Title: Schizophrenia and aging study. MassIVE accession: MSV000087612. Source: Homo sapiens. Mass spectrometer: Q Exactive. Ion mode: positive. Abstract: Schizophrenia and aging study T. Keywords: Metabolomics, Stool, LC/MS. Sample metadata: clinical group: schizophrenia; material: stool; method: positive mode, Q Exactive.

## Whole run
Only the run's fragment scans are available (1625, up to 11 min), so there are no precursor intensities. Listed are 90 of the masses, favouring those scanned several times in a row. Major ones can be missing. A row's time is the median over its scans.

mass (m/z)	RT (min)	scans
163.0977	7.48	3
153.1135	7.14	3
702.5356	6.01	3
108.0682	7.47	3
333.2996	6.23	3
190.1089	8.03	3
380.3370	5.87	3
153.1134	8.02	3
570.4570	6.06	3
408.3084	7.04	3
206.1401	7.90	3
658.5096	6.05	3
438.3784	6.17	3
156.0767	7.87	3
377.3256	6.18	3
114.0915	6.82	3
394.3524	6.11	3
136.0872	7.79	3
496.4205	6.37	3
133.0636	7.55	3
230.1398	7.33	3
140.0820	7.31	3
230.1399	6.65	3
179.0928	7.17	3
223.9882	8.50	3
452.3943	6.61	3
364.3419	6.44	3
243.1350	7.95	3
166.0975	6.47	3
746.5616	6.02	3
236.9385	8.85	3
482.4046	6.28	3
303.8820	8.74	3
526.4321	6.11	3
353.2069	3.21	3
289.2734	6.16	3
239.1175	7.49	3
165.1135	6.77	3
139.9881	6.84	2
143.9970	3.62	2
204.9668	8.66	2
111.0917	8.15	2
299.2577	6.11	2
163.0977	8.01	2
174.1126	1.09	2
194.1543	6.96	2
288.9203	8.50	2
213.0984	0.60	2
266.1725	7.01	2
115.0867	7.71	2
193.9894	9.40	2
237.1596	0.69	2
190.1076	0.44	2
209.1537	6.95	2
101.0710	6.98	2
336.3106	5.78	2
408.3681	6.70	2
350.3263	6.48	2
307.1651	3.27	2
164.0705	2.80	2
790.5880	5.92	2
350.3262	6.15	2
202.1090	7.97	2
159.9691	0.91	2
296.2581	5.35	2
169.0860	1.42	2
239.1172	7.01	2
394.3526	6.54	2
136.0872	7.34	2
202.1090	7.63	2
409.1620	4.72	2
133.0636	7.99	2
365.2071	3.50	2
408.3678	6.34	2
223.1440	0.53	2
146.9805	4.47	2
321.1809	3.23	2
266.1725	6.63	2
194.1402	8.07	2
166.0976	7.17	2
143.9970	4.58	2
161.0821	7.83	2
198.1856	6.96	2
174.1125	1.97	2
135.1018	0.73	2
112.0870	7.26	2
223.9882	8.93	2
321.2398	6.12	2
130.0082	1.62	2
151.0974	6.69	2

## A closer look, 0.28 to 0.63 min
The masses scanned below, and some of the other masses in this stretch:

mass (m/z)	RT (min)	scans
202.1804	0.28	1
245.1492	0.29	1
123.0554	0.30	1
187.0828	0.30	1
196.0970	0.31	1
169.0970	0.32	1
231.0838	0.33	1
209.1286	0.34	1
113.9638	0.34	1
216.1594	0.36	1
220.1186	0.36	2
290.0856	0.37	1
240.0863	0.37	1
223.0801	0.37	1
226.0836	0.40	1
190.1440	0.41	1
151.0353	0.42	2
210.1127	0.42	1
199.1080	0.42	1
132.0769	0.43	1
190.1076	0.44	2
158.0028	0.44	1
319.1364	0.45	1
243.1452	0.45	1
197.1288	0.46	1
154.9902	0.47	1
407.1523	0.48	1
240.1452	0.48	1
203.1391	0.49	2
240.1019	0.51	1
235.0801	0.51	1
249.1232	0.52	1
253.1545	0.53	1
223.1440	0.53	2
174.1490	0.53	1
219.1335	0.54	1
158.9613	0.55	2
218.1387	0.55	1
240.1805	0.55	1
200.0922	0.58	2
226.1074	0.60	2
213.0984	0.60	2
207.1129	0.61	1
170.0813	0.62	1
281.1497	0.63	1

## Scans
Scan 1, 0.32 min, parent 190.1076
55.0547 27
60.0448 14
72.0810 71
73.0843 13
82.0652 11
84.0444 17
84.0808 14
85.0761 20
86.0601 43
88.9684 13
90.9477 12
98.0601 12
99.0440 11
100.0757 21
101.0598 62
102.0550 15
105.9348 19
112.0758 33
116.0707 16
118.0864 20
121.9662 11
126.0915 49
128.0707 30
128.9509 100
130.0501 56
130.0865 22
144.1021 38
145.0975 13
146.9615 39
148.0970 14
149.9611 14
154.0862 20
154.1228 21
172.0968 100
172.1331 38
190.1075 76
The ion is C8H16NO4+.
Fragment ions: 55.0547 C4H7+; 60.0448 C2H6NO+; 72.0810 C4H10N+; 82.0652 C5H8N+; 84.0444 C4H6NO+; 84.0808 C5H10N+; 86.0601 C4H8NO+; 98.0601 C5H8NO+; 99.0440 C5H7O2+; 100.0757 C5H10NO+; 101.0598 C5H9O2+; 102.0550 C4H8NO2+; 112.0758 C6H10NO+; 116.0707 C5H10NO2+; 118.0864 C5H12NO2+; 126.0915 C7H12NO+; 128.0707 C6H10NO2+; 130.0501 C5H8NO3+; 130.0865 C6H12NO2+; 144.1021 C7H14NO2+; 148.0970 C6H14NO3+; 154.0862 C8H12NO2+; 172.0968 C8H14NO3+; 190.1075 precursor

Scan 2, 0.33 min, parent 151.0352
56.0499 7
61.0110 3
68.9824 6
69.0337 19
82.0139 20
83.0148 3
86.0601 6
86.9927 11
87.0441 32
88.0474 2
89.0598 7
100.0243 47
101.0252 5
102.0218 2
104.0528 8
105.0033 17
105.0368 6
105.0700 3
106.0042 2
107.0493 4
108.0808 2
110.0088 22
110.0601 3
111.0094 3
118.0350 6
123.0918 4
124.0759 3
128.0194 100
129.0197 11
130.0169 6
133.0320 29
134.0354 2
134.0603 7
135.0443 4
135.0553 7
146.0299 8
Likely magnesium adduct ion: MgC5H7N2O2+. This scan alone may not settle the call.

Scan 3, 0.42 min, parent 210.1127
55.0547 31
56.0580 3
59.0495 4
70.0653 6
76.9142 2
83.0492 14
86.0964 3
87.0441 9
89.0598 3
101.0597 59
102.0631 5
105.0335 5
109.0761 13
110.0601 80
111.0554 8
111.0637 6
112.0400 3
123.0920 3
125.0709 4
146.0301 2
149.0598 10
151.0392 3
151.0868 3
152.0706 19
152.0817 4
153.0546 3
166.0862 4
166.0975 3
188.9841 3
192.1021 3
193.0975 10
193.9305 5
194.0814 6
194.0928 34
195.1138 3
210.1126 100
The ion is C11H16NO3+.
Fragment ions: 55.0547 C4H7+; 59.0495 C3H7O+; 70.0653 C4H8N+; 83.0492 C5H7O+; 87.0441 C4H7O2+; 101.0597 C5H9O2+; 105.0335 C7H5O+; 110.0601 C6H8NO+; 112.0400 C5H6NO2+; 149.0598 C9H9O2+; 151.0392 C8H7O3+; 152.0706 C8H10NO2+; 166.0862 C9H12NO2+; 194.0814 C10H12NO3+; 210.1126 precursor
Candidates for C11H15NO3 [M+H]+, with the chance of each: 5-(4-methyl-2-oxo-1-pyridinyl)pentanoic acid, Cc1ccn(CCCCC(=O)O)c(=O)c1 0.06; 5-(3-methyl-2-oxo-1-pyridinyl)pentanoic acid, Cc1cccn(CCCCC(=O)O)c1=O 0.04; none of these 0.90

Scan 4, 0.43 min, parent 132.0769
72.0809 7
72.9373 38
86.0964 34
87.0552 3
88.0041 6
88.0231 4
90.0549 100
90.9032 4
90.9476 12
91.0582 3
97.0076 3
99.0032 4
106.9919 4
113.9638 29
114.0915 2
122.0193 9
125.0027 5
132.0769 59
[M+H]+ of C4H9N3O2; best candidate, uncertain: Creatine, CN(CC(=O)O)C(=N)N.

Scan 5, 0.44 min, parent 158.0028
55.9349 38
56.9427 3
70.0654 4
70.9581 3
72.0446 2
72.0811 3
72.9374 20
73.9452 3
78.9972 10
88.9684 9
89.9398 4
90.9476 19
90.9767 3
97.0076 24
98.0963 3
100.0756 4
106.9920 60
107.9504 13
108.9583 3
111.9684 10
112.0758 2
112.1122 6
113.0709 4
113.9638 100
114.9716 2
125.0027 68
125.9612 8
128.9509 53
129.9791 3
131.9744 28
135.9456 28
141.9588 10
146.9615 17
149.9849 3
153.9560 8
Likely iron adduct ion: FeC5H10O2+. This scan alone may not settle the call.

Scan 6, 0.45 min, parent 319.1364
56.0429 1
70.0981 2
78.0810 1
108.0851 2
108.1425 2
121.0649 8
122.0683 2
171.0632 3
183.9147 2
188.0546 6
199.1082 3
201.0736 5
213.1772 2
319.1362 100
Ion formula probably C12H24NaO8+. This scan alone may not settle the call.

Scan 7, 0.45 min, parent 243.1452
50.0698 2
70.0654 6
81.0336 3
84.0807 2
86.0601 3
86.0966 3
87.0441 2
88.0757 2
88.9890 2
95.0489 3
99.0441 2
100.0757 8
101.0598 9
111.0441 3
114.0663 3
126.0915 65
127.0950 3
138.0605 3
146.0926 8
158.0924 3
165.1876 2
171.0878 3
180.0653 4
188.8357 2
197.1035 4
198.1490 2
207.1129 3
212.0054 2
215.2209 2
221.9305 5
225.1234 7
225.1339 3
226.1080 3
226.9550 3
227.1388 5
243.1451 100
Ion formula probably C10H19N4O3+. This ion alone may not settle the call.
Fragment ions: 70.0654 C4H8N+; 81.0336 C5H5O+; 86.0601 C4H8NO+; 86.0966 C5H12N+; 95.0489 C6H7O+; 100.0757 C5H10NO+; 101.0598 C5H9O2+; 111.0441 C6H7O2+; 114.0663 C4H8N3O+; 126.0915 C7H12NO+; 146.0926 C5H12N3O2+; 158.0924 C6H12N3O2+; 171.0878 C6H11N4O2+; 197.1035 C8H13N4O2+; 225.1339 C10H17N4O2+; 243.1451 precursor

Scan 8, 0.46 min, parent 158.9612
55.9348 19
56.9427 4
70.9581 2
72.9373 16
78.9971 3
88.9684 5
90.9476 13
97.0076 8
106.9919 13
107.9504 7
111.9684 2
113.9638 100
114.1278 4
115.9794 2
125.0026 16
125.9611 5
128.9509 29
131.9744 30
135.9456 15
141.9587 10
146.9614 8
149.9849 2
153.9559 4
Reads as inorganic or metal-containing ion.

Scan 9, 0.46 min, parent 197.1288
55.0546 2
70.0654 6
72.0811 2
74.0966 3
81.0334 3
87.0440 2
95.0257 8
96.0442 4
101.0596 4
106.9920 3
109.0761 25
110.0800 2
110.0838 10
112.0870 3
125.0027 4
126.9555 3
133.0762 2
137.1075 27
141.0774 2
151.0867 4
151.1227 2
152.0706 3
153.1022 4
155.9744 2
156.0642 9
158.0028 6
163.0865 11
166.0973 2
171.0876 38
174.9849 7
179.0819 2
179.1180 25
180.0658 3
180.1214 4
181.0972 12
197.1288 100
Likely formula C10H16N2O2 ([M+H]+, ion C10H17N2O2+). This scan alone may not settle the call.
Fragment ions: 55.0546 C4H7+; 70.0654 C4H8N+; 72.0811 C4H10N+; 74.0966 C4H12N+; 81.0334 C5H5O+; 87.0440 C4H7O2+; 96.0442 C5H6NO+; 101.0596 C5H9O2+; 109.0761 C6H9N2+; 133.0762 C8H9N2+; 137.1075 C8H13N2+; 151.0867 C8H11N2O+; 151.1227 C9H15N2+; 152.0706 C8H10NO2+; 153.1022 C8H13N2O+; 163.0865 C9H11N2O+; 179.1180 C10H15N2O+; 181.0972 C9H13N2O2+; 197.1288 precursor

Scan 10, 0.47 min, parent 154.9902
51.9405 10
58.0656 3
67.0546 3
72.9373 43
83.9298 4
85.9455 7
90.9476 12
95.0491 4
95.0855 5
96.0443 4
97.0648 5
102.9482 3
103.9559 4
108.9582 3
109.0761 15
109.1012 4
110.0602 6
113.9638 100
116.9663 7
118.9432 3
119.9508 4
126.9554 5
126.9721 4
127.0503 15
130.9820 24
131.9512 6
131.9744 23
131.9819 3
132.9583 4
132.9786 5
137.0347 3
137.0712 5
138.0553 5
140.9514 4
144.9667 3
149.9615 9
Reads as inorganic or metal-containing ion.

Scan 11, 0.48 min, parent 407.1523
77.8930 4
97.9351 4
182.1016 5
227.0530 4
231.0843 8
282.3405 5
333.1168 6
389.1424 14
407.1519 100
Ion formula probably C15H28NaO11+.
Fragment ions: 227.0530 C8H12NaO6+; 231.0843 C8H16NaO6+; 333.1168 C12H22NaO9+; 389.1424 C15H26NaO10+; 407.1519 precursor

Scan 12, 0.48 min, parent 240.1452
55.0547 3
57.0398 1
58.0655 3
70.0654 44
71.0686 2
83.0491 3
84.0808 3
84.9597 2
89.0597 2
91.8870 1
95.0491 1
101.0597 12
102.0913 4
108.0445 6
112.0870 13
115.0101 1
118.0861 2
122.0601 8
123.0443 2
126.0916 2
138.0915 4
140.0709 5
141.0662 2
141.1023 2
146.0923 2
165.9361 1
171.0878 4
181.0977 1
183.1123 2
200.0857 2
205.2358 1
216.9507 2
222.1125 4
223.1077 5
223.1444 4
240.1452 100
Ranked ion formulas (unconfirmed): C10H18N5O2+ 0.67. Assuming C10H18N5O2+: fragments: 171.0878 C6H11N4O2+, 146.0923 C5H12N3O2+, 140.0709 C7H10NO2+, 138.0915 C8H12NO+, 126.0916 C7H12NO+, 123.0443 C7H7O2+, 122.0601 C7H8NO+, 118.0861 C5H12NO2+, 112.0870 C5H10N3+, 108.0445 C6H6NO+, 102.0913 C5H12NO+, 101.0597 C5H9O2+, 84.0808 C5H10N+, 83.0491 C5H7O+, 70.0654 C4H8N+, 58.0655 C3H8N+, 55.0547 C4H7+.

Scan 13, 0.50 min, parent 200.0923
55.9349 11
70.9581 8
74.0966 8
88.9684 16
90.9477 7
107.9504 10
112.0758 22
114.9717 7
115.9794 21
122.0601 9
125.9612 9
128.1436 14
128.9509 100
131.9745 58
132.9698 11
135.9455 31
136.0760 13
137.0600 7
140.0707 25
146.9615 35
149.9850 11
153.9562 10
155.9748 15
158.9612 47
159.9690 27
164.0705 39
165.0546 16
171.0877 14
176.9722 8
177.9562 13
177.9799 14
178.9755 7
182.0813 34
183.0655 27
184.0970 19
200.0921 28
Ion formula probably C9H14NO4+. This scan alone may not settle the call. Much of the strong signal is not assigned to this ion.

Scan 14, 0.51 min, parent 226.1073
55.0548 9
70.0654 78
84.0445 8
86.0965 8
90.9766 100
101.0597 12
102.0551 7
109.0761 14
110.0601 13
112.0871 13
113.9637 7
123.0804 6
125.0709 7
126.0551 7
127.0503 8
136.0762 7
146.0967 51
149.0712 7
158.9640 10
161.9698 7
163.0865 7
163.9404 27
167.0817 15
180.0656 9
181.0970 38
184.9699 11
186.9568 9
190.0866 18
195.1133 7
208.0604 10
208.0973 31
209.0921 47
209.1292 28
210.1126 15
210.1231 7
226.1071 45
Ion formula probably C11H16NO4+.

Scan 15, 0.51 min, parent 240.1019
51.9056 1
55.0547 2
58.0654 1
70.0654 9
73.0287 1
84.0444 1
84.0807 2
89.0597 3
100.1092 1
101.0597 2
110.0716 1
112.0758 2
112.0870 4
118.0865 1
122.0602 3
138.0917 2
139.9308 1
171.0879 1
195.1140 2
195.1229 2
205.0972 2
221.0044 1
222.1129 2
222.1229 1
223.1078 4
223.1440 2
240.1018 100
By mass alone: 122.0602 C7H8NO+, 118.0865 C5H12NO2+, 112.0870 C5H10N3+, 110.0716 C5H8N3+, 101.0597 C5H9O2+, 89.0597 C4H9O2+, 84.0807 C5H10N+, 73.0287 C3H5O2+, 70.0654 C4H8N+, 58.0654 C3H8N+, 55.0547 C4H7+. Often a marker: 89.0597 (polyethylene glycol unit), 84.0807 (lysine or pipecolate immonium), 70.0654 (proline immonium); isomers are possible.

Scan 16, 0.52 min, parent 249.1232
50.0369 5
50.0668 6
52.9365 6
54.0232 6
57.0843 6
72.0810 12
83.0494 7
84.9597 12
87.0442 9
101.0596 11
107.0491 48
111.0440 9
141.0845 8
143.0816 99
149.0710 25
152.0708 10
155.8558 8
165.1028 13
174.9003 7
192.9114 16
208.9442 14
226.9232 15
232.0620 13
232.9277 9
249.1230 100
Ion formula probably C13H17N2O3+.
Fragment ions: 72.0810 C4H10N+; 83.0494 C5H7O+; 87.0442 C4H7O2+; 101.0596 C5H9O2+; 107.0491 C7H7O+; 111.0440 C6H7O2+; 143.0816 C6H11N2O2+; 149.0710 C8H9N2O+; 152.0708 C8H10NO2+; 165.1028 C9H13N2O+; 249.1230 precursor

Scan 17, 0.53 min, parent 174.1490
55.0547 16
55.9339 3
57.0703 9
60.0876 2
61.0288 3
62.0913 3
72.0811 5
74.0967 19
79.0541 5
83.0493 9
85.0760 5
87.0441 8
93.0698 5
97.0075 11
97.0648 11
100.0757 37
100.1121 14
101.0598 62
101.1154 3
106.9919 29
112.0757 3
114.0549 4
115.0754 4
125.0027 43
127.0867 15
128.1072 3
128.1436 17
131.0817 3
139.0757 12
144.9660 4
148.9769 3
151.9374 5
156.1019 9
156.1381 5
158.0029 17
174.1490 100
Likely formula C9H19NO2 ([M+H]+, ion C9H20NO2+).
Fragment ions: 55.0547 C4H7+; 57.0703 C4H9+; 61.0288 C2H5O2+; 72.0811 C4H10N+; 74.0967 C4H12N+; 79.0541 C6H7+; 83.0493 C5H7O+; 87.0441 C4H7O2+; 93.0698 C7H9+; 97.0648 C6H9O+; 100.0757 C5H10NO+; 100.1121 C6H14N+; 101.0598 C5H9O2+; 112.0757 C6H10NO+; 115.0754 C6H11O2+; 128.1072 C7H14NO+; 128.1436 C8H18N+; 156.1381 C9H18NO+; 174.1490 precursor

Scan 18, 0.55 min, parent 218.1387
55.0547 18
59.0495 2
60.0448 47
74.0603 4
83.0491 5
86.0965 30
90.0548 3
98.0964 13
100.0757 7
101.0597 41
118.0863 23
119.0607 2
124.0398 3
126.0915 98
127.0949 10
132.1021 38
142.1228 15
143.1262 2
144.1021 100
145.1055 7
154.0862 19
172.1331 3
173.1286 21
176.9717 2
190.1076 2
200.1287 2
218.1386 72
The ion is C10H20NO4+.
Fragment ions: 55.0547 C4H7+; 60.0448 C2H6NO+; 83.0491 C5H7O+; 86.0965 C5H12N+; 98.0964 C6H12N+; 100.0757 C5H10NO+; 101.0597 C5H9O2+; 118.0863 C5H12NO2+; 126.0915 C7H12NO+; 132.1021 C6H14NO2+; 142.1228 C8H16NO+; 144.1021 C7H14NO2+; 154.0862 C8H12NO2+; 218.1386 precursor

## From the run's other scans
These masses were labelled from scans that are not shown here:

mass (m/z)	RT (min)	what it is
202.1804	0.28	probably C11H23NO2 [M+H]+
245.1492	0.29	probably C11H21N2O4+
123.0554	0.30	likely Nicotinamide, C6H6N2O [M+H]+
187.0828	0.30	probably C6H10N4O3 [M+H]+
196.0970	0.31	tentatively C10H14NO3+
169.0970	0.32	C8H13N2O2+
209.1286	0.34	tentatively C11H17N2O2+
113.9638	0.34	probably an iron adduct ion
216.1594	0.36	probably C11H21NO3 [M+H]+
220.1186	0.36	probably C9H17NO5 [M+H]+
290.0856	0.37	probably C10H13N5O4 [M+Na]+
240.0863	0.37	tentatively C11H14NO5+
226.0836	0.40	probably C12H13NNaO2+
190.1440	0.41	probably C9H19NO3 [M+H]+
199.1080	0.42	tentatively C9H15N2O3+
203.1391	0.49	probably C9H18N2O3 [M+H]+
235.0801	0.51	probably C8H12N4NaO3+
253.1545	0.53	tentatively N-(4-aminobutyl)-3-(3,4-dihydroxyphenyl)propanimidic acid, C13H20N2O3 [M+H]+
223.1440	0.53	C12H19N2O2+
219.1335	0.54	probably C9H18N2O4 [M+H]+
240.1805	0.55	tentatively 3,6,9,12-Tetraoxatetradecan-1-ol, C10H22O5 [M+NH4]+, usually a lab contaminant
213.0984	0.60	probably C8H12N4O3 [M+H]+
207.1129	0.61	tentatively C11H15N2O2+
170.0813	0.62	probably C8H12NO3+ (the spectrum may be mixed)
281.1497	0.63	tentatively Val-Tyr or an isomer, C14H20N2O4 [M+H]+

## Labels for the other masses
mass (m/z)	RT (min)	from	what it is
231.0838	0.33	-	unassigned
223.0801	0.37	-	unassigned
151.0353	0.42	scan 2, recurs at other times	probably a magnesium adduct ion (perhaps background, or a peak's tail)
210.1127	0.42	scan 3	C11H16NO3+
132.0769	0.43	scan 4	tentatively Creatine, C4H9N3O2 [M+H]+
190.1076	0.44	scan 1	C8H16NO4+
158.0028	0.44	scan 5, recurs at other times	probably an iron adduct ion (perhaps background, or a peak's tail)
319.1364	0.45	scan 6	tentatively C12H24NaO8+
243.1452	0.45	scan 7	tentatively C10H19N4O3+
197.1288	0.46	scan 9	probably C10H16N2O2 [M+H]+
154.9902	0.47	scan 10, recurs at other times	probably an inorganic or metal-containing ion (perhaps background, or a peak's tail)
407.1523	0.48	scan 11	tentatively C15H28NaO11+
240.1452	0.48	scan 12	unassigned
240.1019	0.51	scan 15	unassigned
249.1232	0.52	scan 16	tentatively C13H17N2O3+
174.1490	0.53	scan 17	probably C9H19NO2 [M+H]+
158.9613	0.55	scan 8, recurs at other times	probably an inorganic or metal-containing ion (perhaps background, or a peak's tail)
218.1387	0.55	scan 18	C10H20NO4+
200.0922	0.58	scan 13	tentatively C9H14NO4+ (the spectrum may be mixed)
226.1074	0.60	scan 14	tentatively C11H16NO4+